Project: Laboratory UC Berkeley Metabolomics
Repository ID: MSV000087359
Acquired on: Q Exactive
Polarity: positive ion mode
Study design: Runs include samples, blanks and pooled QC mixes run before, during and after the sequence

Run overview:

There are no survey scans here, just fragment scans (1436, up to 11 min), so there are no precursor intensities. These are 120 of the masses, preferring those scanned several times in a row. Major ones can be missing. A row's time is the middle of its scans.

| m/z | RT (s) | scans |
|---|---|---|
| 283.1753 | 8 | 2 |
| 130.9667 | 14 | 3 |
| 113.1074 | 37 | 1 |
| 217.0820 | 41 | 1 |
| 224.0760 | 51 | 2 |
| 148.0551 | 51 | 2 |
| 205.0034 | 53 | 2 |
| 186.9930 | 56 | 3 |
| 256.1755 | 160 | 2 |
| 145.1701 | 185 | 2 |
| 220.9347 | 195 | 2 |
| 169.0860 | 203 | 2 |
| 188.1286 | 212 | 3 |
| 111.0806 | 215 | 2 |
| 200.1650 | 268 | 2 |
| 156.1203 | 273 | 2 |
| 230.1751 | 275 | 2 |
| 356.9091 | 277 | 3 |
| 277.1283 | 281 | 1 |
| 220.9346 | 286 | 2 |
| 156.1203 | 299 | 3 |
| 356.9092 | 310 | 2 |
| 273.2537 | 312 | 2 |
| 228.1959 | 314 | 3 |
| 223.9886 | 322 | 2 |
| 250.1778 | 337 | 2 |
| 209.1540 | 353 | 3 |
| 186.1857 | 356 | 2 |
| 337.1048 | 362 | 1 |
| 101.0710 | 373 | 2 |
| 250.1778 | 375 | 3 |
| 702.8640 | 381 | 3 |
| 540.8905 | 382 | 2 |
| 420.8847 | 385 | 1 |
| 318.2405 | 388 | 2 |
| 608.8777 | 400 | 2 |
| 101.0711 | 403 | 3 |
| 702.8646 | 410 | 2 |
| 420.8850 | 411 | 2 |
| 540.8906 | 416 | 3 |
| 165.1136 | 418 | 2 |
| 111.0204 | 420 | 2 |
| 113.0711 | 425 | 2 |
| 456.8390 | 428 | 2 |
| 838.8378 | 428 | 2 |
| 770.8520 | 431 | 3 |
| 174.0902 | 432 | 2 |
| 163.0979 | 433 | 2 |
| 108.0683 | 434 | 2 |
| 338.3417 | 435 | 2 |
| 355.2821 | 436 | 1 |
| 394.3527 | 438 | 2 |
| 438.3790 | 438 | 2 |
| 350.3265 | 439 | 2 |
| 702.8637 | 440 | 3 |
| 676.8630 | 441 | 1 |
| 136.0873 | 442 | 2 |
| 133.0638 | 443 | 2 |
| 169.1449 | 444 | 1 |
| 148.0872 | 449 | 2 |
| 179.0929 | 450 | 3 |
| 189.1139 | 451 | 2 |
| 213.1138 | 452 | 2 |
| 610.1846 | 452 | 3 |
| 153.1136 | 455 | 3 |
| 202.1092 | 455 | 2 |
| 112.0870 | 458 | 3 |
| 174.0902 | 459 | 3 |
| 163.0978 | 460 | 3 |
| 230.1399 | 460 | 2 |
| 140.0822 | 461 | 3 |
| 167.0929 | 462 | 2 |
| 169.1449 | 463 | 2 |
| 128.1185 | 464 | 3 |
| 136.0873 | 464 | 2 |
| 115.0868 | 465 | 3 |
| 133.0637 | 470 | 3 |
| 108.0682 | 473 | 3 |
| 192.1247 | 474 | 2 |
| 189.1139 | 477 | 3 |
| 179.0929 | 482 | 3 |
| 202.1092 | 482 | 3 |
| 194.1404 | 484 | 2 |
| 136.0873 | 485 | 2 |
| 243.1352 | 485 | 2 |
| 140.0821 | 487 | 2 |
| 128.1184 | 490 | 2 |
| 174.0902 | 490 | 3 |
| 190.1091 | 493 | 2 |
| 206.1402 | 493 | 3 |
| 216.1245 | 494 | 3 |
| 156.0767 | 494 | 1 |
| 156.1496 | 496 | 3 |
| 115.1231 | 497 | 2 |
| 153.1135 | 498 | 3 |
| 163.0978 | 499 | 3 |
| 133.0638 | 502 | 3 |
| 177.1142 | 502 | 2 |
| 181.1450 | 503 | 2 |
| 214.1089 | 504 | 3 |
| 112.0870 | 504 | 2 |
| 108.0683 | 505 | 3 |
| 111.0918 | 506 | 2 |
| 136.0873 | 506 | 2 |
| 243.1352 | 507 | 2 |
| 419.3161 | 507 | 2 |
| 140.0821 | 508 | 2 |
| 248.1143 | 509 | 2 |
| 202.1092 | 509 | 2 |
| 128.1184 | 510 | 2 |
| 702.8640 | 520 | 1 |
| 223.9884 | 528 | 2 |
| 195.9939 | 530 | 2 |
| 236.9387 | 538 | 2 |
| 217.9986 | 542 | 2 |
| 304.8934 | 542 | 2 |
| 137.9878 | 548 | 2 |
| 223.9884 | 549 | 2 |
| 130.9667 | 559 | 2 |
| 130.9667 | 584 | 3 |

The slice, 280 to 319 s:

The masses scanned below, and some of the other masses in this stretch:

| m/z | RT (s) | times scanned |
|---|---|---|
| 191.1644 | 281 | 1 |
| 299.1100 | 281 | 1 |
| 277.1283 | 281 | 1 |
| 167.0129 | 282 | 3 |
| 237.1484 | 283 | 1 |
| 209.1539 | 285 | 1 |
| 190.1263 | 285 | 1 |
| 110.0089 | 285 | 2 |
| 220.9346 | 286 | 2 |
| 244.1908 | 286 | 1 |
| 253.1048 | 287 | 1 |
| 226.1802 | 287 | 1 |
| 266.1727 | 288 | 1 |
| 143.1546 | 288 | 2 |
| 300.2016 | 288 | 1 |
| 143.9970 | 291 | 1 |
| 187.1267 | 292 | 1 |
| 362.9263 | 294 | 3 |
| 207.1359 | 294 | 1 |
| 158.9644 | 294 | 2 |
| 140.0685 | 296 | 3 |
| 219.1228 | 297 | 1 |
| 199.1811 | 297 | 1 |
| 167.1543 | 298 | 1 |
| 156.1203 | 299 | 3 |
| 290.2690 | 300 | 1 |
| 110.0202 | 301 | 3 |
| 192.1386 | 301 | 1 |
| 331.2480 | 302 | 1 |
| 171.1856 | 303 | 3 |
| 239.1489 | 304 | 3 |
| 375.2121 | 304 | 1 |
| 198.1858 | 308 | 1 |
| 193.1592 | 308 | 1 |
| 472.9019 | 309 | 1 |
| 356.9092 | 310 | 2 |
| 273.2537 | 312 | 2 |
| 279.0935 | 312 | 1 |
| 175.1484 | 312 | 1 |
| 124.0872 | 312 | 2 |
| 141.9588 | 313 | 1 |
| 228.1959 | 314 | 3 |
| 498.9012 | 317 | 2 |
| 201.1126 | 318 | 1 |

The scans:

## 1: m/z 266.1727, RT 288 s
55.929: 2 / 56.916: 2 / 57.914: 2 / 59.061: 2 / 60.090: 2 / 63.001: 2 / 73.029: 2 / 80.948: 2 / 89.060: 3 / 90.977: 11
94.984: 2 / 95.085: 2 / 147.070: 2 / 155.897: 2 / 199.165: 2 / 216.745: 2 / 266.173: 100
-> Ion formula C13H25NNaO3+; adduct and structure open. This ion alone may not settle the call.

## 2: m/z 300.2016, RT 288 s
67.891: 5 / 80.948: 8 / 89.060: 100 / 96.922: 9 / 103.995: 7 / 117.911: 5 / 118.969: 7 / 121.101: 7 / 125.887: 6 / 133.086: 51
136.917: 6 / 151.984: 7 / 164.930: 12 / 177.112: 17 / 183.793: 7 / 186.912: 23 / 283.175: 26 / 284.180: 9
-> Likely Hexaethylene glycol, OCCOCCOCCOCCOCCOCCO (C12H26O7, [M+NH4]+). Likely class: Organooxygen compounds. A better scan would help confirm this.
Peaks: 89.060 C4H9O2+ from *CCOCCO | 121.101 C9H13+ | 133.086 C6H13O3+ from *CCOCCOCCO | 283.175 C12H27O7+
Ranked candidates for C12H26O7 [M+NH4]+: 74% Hexaethylene glycol, OCCOCCOCCOCCOCCOCCO | 26% other

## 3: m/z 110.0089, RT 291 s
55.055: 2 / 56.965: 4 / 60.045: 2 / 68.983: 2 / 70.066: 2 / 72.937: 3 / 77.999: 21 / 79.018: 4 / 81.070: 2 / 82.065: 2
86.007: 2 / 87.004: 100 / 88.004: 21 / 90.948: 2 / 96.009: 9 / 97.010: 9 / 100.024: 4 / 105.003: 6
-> Likely magnesium adduct ion: MgC3H4NO2+.

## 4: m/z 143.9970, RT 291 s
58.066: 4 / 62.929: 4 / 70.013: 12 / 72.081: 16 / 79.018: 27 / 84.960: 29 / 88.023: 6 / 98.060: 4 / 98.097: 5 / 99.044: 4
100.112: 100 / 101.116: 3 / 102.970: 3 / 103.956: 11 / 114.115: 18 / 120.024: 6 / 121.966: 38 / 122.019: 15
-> Fragments with one fitting formula: 79.018 C5H3O+. No formula scored well. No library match.

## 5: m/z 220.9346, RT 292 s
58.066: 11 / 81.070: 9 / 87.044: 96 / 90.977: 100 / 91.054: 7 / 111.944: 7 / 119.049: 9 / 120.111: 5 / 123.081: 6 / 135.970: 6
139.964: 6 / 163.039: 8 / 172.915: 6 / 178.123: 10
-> No formula scored well. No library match.

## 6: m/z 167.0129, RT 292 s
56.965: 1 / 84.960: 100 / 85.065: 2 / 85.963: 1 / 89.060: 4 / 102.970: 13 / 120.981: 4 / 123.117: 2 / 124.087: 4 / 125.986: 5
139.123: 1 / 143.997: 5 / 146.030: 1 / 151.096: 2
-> Reads as inorganic or metal-containing ion.

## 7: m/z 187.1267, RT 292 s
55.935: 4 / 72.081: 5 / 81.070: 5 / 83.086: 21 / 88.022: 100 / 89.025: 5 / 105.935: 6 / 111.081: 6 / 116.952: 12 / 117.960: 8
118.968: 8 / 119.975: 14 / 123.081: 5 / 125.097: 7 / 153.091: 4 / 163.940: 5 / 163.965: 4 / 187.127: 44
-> [M+H]+ of C9H18N2S; best candidate, uncertain: 3-cyclohexyl-1,1-dimethylthiourea, CN(C)C(=S)NC1CCCCC1.
Peaks: 72.081 C4H10N+ | 81.070 C6H9+ | 83.086 C6H11+ | 88.022 C3H6NS+ | 187.127 C9H19N2S+ precursor
Ranked candidates for C9H18N2S [M+H]+: 61% 3-cyclohexyl-1,1-dimethylthiourea, CN(C)C(=S)NC1CCCCC1 | 39% other

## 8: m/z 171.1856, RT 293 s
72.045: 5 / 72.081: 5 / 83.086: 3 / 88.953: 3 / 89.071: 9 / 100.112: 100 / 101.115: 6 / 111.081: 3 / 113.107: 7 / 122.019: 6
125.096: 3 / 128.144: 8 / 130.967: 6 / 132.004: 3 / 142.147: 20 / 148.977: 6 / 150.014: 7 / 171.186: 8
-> Ion C10H23N2+, likely [M+H]+ of C10H22N2; structure open.
Peaks: 72.081 C4H10N+ | 100.112 C6H14N+ | 113.107 C6H13N2+ | 128.144 C8H18N+ | 171.186 C10H23N2+ precursor
Ranked candidates for C10H22N2 [M+H]+: 17% N,N,N',N'-tetraethylethene-1,2-diamine, CCN(C=CN(CC)CC)CC | 83% other

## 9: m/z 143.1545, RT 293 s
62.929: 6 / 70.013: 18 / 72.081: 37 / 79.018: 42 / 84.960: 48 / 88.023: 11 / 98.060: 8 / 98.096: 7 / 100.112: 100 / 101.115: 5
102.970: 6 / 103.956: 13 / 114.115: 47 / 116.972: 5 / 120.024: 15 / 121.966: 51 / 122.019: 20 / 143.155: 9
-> Ion C8H19N2+, likely [M+H]+ of C8H18N2; structure open. Some main peaks are unassigned, so the spectrum may be mixed.

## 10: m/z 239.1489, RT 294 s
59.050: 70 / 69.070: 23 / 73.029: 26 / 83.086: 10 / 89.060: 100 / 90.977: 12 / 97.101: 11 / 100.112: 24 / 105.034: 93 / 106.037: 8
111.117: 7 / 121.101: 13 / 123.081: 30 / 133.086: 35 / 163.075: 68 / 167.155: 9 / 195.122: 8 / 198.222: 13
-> [M+H]+ of C10H22O6; best candidate, uncertain: pentaethylene glycol, OCCOCCOCCOCCOCCO.
Peaks: 59.050 C3H7O+ | 69.070 C5H9+ | 73.029 C3H5O2+ | 83.086 C6H11+ | 89.060 C4H9O2+ | 97.101 C7H13+ | 105.034 C7H5O+ | 111.117 C8H15+ | 121.101 C9H13+ | 123.081 C8H11O+ | 133.086 C6H13O3+ | 195.122 C8H19O5+
Ranked candidates for C10H22O6 [M+H]+: 51% pentaethylene glycol, OCCOCCOCCOCCOCCO | 49% other

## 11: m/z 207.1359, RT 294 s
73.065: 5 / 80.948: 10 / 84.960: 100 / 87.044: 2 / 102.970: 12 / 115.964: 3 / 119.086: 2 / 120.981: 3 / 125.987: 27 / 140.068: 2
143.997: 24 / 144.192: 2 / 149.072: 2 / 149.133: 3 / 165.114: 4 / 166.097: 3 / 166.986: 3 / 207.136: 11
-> Ion formula C11H20NaO2+; adduct and structure open. This ion alone may not settle the call. Some main peaks are unassigned, so the spectrum may be mixed.

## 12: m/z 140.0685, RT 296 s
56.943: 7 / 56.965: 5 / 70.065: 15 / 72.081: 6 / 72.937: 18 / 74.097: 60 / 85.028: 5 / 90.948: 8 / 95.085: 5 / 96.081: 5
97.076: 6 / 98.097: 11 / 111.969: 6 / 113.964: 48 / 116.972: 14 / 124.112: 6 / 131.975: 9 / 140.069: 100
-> Fragments with one fitting formula: 72.081 C4H10N+, 70.065 C4H8N+. Commonly read as 70.065 (proline immonium), though other structures fit. No formula scored well. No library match.

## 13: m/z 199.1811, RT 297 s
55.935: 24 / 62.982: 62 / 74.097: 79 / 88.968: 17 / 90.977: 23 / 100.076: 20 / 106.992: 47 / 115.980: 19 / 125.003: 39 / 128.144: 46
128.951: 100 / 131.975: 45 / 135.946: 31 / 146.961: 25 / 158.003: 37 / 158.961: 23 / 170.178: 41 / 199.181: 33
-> Ion formula C11H23N2O+; adduct and structure open. A better scan would help confirm this. Some main peaks are unassigned, so the spectrum may be mixed.

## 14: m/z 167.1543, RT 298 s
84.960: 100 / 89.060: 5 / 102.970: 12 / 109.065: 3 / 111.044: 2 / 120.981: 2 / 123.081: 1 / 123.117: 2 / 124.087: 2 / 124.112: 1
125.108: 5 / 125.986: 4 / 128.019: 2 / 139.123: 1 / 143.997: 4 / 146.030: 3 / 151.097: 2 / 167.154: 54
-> Tentative composition C10H19N2+. This spectrum alone may not be enough to confirm it. Some main peaks are unassigned, so the spectrum may be mixed.

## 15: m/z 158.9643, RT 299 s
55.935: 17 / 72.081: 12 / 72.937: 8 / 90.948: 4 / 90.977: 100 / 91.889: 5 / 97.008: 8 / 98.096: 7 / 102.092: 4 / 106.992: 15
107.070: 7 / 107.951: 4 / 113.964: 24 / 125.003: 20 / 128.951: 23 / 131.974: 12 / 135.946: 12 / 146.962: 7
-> Reads as salt cluster ion. A better scan would help confirm this.

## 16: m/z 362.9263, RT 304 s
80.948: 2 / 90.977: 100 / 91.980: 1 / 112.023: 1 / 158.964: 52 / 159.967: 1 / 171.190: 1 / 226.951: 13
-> Reads as salt cluster ion.

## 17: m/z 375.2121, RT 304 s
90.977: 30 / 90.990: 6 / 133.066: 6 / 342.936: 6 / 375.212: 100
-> Tentative composition C19H36O3PS+.

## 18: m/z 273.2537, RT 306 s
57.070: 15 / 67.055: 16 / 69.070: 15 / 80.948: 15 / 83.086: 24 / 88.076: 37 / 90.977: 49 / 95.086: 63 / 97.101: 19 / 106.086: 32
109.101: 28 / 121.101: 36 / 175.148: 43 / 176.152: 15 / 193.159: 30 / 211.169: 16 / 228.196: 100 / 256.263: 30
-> Precursor loses C2H7N to 228.196. Fragments with one fitting formula: 109.101 C8H13+, 106.086 C4H12NO2+, 97.101 C7H13+, 95.086 C7H11+, 88.076 C4H10NO+, 83.086 C6H11+, 69.070 C5H9+, 67.055 C5H7+, 57.070 C4H9+. No formula scored well. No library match.

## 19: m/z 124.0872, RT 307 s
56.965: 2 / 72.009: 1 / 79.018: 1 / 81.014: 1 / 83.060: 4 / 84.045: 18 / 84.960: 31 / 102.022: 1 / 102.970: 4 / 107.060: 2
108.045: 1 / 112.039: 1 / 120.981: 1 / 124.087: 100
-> Tentative composition C6H10N3+. This spectrum alone may not be enough to confirm it.

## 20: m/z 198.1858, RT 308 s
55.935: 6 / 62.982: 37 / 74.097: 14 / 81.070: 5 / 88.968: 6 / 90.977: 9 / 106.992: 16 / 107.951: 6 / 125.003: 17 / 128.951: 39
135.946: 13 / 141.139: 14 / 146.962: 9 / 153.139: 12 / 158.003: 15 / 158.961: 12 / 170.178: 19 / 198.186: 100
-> Tentative composition C12H24NO+. This spectrum alone may not be enough to confirm it. Some main peaks are unassigned, so the spectrum may be mixed.

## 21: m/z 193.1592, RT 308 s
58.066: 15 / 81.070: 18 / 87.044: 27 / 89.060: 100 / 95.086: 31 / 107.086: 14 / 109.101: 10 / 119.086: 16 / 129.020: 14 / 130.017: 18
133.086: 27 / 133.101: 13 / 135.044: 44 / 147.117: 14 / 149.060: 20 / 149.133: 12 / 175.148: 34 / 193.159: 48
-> Ion formula C13H21O+; adduct and structure open. A better scan would help confirm this. Some main peaks are unassigned, so the spectrum may be mixed.

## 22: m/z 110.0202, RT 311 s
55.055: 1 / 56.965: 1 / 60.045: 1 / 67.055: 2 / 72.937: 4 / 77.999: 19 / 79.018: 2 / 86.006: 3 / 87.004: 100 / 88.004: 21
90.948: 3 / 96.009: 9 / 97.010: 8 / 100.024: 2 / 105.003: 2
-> Reads as inorganic or metal-containing ion.

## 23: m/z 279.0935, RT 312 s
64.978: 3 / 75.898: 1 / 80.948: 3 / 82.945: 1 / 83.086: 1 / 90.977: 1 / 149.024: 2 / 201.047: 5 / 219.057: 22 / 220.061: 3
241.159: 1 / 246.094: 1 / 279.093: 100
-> Tentative composition C18H16OP+.

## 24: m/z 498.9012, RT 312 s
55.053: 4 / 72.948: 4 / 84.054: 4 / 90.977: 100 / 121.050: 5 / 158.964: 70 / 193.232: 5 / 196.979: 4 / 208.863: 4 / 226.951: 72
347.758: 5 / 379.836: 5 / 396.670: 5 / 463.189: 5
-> Reads as salt cluster ion.

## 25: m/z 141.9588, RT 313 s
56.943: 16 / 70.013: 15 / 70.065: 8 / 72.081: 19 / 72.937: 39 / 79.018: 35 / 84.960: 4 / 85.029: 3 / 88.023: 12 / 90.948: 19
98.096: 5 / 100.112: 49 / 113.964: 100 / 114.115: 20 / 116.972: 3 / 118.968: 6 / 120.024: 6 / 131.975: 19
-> Precursor loses CO to 113.964. No formula scored well. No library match.

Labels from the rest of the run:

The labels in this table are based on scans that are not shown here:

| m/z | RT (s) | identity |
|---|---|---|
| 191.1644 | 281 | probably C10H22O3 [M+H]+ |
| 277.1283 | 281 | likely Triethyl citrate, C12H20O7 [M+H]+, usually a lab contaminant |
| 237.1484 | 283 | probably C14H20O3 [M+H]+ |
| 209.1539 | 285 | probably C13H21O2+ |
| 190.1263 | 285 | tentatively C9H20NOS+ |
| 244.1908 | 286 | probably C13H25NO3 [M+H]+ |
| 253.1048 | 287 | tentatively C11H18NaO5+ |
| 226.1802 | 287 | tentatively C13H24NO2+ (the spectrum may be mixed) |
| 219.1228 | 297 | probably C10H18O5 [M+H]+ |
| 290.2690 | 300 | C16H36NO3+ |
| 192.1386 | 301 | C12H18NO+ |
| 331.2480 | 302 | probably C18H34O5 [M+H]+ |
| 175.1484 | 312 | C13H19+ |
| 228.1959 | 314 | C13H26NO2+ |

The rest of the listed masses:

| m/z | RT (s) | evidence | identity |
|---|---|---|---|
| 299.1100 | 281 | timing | probably [M+Na]+ of the molecule that gives 277.1283 (likely Triethyl citrate), usually a lab contaminant |
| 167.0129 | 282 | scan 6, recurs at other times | probably an inorganic or metal-containing ion (perhaps background, or a peak's tail) |
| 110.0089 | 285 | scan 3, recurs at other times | probably a magnesium adduct ion (perhaps background, or a peak's tail) |
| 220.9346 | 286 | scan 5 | unknown |
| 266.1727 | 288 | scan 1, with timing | probably [M+Na]+ of the molecule that gives 244.1908 (C13H25NO3) |
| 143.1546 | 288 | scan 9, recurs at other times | probably C8H18N2 [M+H]+ (the spectrum may be mixed) (perhaps background, or a peak's tail) |
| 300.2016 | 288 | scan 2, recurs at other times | likely Hexaethylene glycol, C12H26O7 [M+NH4]+, usually a lab contaminant (perhaps background, or a peak's tail) |
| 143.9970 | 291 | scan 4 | unknown |
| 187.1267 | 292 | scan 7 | tentatively 3-cyclohexyl-1,1-dimethylthiourea, C9H18N2S [M+H]+ |
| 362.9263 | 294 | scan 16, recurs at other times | probably a salt cluster ion (perhaps background, or a peak's tail) |
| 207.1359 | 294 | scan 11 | probably C11H20NaO2+ (the spectrum may be mixed) |
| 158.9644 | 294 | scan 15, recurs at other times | probably a salt cluster ion (perhaps background, or a peak's tail) |
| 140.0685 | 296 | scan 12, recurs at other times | unknown (perhaps background, or a peak's tail) |
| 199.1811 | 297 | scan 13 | probably C11H23N2O+ (the spectrum may be mixed) |
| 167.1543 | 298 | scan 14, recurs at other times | tentatively C10H19N2+ (the spectrum may be mixed) (perhaps background, or a peak's tail) |
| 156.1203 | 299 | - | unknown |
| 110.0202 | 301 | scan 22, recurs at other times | probably an inorganic or metal-containing ion (perhaps background, or a peak's tail) |
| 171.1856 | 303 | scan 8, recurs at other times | probably C10H22N2 [M+H]+ (perhaps background, or a peak's tail) |
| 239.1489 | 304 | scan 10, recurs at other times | tentatively pentaethylene glycol, C10H22O6 [M+H]+, usually a lab contaminant (perhaps background, or a peak's tail) |
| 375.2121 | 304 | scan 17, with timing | tentatively C19H36O3PS+, though it may just be [M+2Na-H]+ of the molecule that gives 331.2480 (C18H34O5) |
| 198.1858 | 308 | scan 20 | tentatively C12H24NO+ (the spectrum may be mixed) |
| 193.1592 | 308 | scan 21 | probably C13H21O+ (the spectrum may be mixed) |
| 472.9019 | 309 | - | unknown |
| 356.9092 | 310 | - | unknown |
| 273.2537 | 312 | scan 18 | unknown |
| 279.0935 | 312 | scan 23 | tentatively C18H16OP+ |
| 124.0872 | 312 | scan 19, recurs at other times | tentatively C6H10N3+ (perhaps background, or a peak's tail) |
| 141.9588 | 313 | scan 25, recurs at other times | unknown (perhaps background, or a peak's tail) |
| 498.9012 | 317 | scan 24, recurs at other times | probably a salt cluster ion (perhaps background, or a peak's tail) |
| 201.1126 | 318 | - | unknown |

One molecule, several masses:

- At 281 s, 2 masses probably come from one molecule, likely Triethyl citrate (C12H20O7), usually a lab contaminant: 277.1283 [M+H]+ and 299.1100 [M+Na]+.
- At 286 s, 2 masses probably come from one molecule, C13H25NO3: 244.1908 [M+H]+ and 266.1727 [M+Na]+.